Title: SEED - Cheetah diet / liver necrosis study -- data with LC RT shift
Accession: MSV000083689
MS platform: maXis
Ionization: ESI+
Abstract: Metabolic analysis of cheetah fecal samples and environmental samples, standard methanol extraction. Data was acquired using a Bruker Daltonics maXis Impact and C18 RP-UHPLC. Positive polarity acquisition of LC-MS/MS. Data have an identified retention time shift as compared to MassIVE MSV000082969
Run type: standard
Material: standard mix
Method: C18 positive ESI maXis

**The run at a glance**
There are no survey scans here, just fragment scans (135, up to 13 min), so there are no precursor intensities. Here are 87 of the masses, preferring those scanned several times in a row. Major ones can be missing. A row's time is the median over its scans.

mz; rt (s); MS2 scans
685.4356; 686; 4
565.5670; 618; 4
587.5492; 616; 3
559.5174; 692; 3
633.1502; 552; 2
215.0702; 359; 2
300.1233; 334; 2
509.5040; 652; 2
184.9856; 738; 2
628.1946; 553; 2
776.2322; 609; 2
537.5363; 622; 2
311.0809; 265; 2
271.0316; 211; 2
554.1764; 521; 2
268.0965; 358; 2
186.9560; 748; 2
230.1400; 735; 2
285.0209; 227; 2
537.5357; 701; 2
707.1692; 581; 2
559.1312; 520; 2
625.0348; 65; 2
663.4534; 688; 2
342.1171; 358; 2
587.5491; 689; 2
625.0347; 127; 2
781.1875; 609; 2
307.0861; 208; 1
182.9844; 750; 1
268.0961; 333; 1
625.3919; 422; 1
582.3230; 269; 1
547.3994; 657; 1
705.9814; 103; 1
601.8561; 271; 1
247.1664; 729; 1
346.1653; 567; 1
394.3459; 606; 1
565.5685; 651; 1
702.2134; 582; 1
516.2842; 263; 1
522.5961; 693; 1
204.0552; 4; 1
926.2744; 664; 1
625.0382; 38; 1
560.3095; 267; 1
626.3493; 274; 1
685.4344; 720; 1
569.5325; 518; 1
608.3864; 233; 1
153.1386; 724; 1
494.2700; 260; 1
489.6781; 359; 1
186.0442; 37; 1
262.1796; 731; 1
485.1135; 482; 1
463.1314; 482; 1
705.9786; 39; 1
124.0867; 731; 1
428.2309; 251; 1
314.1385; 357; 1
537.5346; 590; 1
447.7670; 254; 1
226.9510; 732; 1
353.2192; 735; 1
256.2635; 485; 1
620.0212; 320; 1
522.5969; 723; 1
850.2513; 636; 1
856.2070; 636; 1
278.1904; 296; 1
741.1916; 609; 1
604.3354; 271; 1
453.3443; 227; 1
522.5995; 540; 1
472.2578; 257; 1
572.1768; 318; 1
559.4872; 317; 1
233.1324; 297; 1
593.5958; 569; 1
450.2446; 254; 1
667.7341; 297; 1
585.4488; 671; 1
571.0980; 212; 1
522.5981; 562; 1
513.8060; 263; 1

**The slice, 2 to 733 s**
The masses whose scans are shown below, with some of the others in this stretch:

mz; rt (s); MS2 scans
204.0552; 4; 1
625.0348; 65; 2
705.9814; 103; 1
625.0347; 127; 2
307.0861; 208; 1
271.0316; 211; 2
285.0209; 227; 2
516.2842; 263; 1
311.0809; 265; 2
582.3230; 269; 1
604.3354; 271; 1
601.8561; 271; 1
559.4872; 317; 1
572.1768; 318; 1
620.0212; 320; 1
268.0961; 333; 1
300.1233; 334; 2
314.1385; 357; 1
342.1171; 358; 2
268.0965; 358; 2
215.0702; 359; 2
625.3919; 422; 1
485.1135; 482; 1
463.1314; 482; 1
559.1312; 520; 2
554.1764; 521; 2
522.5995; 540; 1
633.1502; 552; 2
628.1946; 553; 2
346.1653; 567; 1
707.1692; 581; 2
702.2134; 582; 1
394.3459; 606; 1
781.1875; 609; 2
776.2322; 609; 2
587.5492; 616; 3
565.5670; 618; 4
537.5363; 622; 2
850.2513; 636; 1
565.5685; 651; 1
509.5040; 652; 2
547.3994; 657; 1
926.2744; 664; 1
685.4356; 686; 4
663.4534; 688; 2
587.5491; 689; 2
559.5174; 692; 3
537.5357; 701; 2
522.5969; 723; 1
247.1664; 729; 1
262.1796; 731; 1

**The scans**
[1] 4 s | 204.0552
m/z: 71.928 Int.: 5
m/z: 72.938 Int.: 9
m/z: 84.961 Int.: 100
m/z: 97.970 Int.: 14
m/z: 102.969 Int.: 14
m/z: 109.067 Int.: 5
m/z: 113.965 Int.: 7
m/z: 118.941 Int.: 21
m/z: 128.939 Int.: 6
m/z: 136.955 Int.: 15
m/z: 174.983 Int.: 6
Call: Likely inorganic or metal-containing ion. (p = 0.80)

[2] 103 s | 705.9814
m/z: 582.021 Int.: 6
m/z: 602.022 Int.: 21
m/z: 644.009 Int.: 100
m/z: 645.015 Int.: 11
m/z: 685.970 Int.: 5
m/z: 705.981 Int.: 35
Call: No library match. No confident formula.

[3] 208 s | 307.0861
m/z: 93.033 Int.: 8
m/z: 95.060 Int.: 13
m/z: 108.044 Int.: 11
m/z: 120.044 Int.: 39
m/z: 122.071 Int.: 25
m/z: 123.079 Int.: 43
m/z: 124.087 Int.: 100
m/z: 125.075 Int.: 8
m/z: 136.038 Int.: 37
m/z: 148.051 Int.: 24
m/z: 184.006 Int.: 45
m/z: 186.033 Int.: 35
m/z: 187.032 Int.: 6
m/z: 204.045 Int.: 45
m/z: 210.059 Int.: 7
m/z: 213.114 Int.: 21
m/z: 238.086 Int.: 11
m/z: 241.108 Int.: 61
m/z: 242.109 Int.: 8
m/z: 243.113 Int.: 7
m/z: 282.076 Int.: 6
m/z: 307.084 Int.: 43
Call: Likely Cc1cc(C)nc(NS(=O)(=O)c2ccc(NC=O)cc2)n1 (C13H14N4O3S, [M+H]+). (p = 0.71). Likely class: Benzene and substituted derivatives.
Peaks: 93.033 = C6H5O+; 95.060 = C5H7N2+; 108.044 = C6H6NO+ (loss of C7H9N3O2S); 120.044 = C7H6NO+ from *c1ccc(NC=O)cc1; 122.071 = C6H8N3+ from *Nc1nc(C)cc(C)n1; 123.079 = C6H9N3+•; 124.087 = C6H10N3+ from *Nc1nc(C)cc(C)n1; 148.051 = C7H6N3O+ (loss of C6H9NO2S); 184.006 = C7H6NO3S+ from *S(=O)(=O)c1ccc(NC=O)cc1; 186.033 = C6H8N3O2S+ from *S(=O)(=O)Nc1nc(C)cc(C)n1; 187.032 = C10H7N2S+ (loss of C3H8N2O3); 204.045 = C9H8N4S+•; 210.059 = C10H12NO2S+ (loss of C3H3N3O); 213.114 = C12H13N4+ (loss of CH2O3S); 241.108 = C13H13N4O+ (loss of H2O2S); 307.084 = C13H15N4O3S+ (precursor)
Chance of each structure for C13H14N4O3S [M+H]+: Cc1cc(C)nc(NS(=O)(=O)c2ccc(NC=O)cc2)n1 (71%); other (29%)

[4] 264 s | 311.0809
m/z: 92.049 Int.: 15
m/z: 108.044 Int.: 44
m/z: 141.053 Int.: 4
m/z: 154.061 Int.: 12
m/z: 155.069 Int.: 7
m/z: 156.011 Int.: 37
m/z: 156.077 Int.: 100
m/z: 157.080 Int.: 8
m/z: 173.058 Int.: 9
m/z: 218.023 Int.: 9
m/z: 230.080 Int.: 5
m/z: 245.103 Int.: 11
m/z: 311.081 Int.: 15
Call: Likely Sulfadimethoxine, COc1cc(NS(=O)(=O)c2ccc(N)cc2)nc(OC)n1 (C12H14N4O4S, [M+H]+). (p = 0.79). Likely class: Benzene and substituted derivatives.
Peaks: 92.049 = C6H6N+ from *c1ccc(N)cc1; 108.044 = C6H6NO+; 154.061 = C6H8N3O2+ from *Nc1cc(OC)nc(OC)n1; 156.011 = C6H6NO2S+ from *S(=O)(=O)c1ccc(N)cc1; 156.077 = C6H10N3O2+ from *Nc1cc(OC)nc(OC)n1; 218.023 = C6H8N3O4S+ from *S(=O)(=O)Nc1cc(OC)nc(OC)n1; 245.103 = C12H13N4O2+ (loss of H2O2S); 311.081 = C12H15N4O4S+ (precursor)
Chance of each structure for C12H14N4O4S [M+H]+: Sulfadimethoxine, COc1cc(NS(=O)(=O)c2ccc(N)cc2)nc(OC)n1 (79%); sulphamoprine, COc1cc(OC)nc(NS(=O)(=O)c2ccc(N)cc2)n1 (9%); Sulfadoxine, COc1ncnc(NS(=O)(=O)c2ccc(N)cc2)c1OC (5%); other (7%)

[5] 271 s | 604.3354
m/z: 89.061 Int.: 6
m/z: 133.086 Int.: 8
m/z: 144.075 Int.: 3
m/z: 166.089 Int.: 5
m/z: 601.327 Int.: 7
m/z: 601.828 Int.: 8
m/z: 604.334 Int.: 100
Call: Best ion formula, uncertain: C27H50N5O8S+. This scan alone may not settle the call.

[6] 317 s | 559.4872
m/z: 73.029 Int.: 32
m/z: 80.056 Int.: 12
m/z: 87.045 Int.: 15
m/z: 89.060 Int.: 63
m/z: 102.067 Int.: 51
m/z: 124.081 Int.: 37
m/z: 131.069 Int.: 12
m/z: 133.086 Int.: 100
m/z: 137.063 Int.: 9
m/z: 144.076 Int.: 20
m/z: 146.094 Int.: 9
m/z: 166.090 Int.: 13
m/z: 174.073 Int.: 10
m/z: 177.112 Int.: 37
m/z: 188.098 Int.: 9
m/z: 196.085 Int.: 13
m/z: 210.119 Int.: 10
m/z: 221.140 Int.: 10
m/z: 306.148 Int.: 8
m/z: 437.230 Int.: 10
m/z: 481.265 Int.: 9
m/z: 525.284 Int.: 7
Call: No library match. No confident formula. Small ions: 144.076 C5H10N3O2+, 89.060 C4H9O2+, 87.045 C4H7O2+, 73.029 C3H5O2+.

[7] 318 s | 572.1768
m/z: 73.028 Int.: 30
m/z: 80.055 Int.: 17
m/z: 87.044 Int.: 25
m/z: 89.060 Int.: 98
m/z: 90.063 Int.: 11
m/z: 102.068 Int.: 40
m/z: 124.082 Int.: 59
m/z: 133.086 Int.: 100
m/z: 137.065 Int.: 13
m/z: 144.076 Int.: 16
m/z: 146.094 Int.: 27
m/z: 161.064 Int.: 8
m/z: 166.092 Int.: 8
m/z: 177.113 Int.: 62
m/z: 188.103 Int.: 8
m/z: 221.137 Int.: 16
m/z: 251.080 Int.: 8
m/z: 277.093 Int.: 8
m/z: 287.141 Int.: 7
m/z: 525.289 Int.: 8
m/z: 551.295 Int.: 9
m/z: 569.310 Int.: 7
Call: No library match. No confident formula. Small ions: 133.086 C6H13O3+, 89.060 C4H9O2+, 87.044 C4H7O2+, 73.028 C3H5O2+.

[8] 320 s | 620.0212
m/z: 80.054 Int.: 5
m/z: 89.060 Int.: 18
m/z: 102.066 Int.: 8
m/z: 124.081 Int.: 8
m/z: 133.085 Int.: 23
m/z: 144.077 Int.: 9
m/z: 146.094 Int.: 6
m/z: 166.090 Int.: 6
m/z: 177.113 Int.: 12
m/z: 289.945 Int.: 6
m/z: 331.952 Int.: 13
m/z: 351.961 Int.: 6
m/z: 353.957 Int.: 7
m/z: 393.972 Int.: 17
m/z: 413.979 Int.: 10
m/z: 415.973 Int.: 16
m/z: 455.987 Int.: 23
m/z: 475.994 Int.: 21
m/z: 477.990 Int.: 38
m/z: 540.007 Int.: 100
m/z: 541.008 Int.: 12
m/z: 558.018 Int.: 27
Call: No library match. No confident formula. Small ions: 102.066 C3H8N3O+, 89.060 C4H9O2+.

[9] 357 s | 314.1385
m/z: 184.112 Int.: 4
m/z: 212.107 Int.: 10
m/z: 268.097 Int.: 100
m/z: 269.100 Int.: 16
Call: Likely Coumarin 314, CCOC(=O)c1cc2cc3c4c(c2oc1=O)CCCN4CCC3 (C18H19NO4, [M+H]+). (p = 0.89). Likely class: Coumarins and derivatives.
Peaks: 184.112 = C13H14N+ (loss of C5H6O4); 212.107 = C14H14NO+ (loss of C4H6O3); 268.097 = C16H14NO3+ (loss of C2H6O)
Chance of each structure for C18H19NO4 [M+H]+: Coumarin 314, CCOC(=O)c1cc2cc3c4c(c2oc1=O)CCCN4CCC3 (89%); other (11%)

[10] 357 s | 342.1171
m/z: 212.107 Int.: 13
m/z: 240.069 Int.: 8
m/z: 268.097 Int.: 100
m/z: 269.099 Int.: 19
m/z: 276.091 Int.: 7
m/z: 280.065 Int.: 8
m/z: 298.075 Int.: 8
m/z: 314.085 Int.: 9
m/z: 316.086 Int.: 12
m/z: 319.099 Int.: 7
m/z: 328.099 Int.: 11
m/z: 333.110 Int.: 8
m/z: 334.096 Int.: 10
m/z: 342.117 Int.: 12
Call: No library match. Tentative formulas, best first: C19H20NO3S+, score 0.19.

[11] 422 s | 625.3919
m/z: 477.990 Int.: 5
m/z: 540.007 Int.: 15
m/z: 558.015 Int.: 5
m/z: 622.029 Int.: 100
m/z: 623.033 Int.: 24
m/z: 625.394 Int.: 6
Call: Best ion formula, uncertain: C34H57O10+. This spectrum alone may not be enough to confirm it. Much of the strong signal is not assigned to this ion.

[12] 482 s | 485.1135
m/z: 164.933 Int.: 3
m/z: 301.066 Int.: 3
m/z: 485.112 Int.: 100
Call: Likely siloxane background ion. This scan alone may not settle the call. (p = 0.93)

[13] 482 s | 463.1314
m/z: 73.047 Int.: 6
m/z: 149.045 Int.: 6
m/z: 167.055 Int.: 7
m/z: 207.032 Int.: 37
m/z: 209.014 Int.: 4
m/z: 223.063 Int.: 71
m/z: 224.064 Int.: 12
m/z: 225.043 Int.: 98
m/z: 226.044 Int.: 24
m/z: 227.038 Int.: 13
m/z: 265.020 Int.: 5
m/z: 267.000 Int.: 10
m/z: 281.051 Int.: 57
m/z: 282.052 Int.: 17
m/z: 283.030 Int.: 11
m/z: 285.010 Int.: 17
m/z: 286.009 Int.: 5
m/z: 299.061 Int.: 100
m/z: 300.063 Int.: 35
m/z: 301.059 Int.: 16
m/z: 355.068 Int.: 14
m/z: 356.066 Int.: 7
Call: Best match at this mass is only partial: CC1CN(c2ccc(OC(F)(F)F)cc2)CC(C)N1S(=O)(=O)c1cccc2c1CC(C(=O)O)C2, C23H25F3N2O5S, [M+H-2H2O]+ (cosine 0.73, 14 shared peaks). No confident formula.

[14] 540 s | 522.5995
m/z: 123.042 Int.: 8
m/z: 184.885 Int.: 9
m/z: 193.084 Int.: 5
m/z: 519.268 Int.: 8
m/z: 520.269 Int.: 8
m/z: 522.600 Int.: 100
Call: Best ion formula, uncertain: C36H76N+. This scan alone may not settle the call.

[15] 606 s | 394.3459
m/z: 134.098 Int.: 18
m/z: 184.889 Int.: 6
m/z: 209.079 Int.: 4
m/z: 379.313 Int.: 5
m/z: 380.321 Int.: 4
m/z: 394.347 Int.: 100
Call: Ion formula C28H44N+; adduct and structure open. This scan alone may not settle the call.

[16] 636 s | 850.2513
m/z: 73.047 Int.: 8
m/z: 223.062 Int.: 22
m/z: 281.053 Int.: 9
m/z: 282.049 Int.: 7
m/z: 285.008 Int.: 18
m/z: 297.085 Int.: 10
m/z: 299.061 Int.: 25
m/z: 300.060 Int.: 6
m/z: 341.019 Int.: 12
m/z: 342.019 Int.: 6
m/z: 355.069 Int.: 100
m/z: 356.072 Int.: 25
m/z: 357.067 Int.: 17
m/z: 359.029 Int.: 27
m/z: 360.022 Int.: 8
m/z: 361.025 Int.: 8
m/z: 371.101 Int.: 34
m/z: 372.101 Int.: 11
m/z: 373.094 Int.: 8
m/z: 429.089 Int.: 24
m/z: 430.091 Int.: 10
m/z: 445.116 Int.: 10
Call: Likely siloxane background ion. (p = 0.95)

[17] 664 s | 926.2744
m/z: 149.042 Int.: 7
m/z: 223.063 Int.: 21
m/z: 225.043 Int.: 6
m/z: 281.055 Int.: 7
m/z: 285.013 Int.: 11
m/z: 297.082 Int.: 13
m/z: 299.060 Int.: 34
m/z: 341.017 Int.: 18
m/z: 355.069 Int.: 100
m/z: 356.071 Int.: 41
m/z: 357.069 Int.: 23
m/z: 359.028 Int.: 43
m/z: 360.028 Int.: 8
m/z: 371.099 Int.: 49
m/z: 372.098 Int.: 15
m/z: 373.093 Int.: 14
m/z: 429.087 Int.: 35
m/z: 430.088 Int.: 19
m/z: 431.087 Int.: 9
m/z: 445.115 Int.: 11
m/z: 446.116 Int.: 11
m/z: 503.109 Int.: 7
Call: Likely siloxane background ion. (p = 0.95)

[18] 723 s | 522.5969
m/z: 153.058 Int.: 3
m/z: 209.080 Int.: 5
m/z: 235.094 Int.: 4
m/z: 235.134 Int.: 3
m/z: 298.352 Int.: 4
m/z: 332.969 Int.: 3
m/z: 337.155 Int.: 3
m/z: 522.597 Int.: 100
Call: Best ion formula, uncertain: C36H76N+.

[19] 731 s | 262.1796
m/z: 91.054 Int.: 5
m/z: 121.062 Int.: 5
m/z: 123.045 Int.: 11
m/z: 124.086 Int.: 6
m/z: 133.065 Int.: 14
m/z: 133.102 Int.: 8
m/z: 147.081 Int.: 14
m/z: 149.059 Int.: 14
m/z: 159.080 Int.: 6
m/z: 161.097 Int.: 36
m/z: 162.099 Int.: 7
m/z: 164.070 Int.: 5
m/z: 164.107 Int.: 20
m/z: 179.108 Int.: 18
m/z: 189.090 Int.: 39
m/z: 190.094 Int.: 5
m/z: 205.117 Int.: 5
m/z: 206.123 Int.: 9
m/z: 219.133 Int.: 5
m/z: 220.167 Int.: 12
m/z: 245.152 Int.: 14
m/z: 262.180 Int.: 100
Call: Ion formula C16H24NO2+; adduct and structure open. This scan alone may not settle the call. (p = 0.97).
Peaks: 91.054 = C7H7+ (loss of C9H17NO2); 123.045 = C7H7O2+ (loss of C9H17N); 133.065 = C9H9O+ (loss of C7H15NO); 133.102 = C10H13+ (loss of C6H11NO2); 147.081 = C10H11O+ (loss of C6H13NO); 159.080 = C11H11O+ (loss of C5H13NO); 161.097 = C11H13O+ (loss of C5H11NO); 164.070 = C9H10NO2+ (loss of C7H14); 164.107 = C10H14NO+ (loss of C6H10O); 245.152 = C16H21O2+ (loss of NH3); 262.180 = C16H24NO2+ (precursor)

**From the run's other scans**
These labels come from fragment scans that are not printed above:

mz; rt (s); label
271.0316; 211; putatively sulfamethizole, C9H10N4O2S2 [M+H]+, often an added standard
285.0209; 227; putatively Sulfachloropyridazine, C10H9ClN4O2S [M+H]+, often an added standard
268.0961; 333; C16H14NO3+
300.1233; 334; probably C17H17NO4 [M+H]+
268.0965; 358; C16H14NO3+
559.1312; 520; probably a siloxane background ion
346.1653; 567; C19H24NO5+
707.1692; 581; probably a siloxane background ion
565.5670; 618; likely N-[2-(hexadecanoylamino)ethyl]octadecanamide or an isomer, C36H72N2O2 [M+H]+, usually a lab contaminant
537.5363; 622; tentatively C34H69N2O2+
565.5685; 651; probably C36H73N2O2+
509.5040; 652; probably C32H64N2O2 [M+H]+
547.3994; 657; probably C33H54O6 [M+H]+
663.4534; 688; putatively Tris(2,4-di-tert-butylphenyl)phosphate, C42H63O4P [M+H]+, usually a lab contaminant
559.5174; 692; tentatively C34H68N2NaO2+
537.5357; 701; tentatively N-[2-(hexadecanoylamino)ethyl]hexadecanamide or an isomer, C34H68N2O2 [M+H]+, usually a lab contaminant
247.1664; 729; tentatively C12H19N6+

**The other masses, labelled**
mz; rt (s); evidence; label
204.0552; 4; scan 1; probably an inorganic or metal-containing ion
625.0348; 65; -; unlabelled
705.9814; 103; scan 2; unlabelled
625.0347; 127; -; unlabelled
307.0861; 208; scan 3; likely Cc1cc(C)nc(NS(=O)(=O)c2ccc(NC=O)cc2)n1, C13H14N4O3S [M+H]+
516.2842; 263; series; probably an ethoxylated polymer, in a series with steps of C2H4O
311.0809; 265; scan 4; likely Sulfadimethoxine, C12H14N4O4S [M+H]+, often an added standard
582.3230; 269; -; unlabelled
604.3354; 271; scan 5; tentatively C27H50N5O8S+
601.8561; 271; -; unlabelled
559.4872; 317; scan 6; unlabelled
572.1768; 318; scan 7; unlabelled
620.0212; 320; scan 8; unlabelled
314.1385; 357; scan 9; likely Coumarin 314, C18H19NO4 [M+H]+, usually a lab contaminant
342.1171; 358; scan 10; unlabelled
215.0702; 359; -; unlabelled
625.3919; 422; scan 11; tentatively C34H57O10+ (the spectrum may be mixed)
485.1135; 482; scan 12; probably a siloxane background ion
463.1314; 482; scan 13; unlabelled
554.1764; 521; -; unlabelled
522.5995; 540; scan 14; tentatively C36H76N+
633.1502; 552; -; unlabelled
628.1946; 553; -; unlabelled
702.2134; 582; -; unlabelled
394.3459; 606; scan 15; probably C28H44N+
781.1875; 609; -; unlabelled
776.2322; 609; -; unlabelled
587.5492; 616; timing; probably [M+Na]+ of the molecule that gives 565.5670 (likely N-[2-(hexadecanoylamino)ethyl]octadecanamide or an isomer), usually a lab contaminant
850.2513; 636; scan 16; probably a siloxane background ion
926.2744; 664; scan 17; probably a siloxane background ion
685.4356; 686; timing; probably [M+Na]+ of the molecule that gives 663.4534 (putatively Tris(2,4-di-tert-butylphenyl)phosphate), usually a lab contaminant
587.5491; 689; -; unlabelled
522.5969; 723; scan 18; tentatively C36H76N+
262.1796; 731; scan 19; probably C16H24NO2+

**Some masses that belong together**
- At 618 s, 2 masses probably come from one molecule, likely N-[2-(hexadecanoylamino)ethyl]octadecanamide or an isomer (C36H72N2O2), usually a lab contaminant: 565.5670 [M+H]+ and 587.5492 [M+Na]+.
- At 688 s, 2 masses probably come from one molecule, putatively Tris(2,4-di-tert-butylphenyl)phosphate (C42H63O4P), usually a lab contaminant: 663.4534 [M+H]+ and 685.4356 [M+Na]+.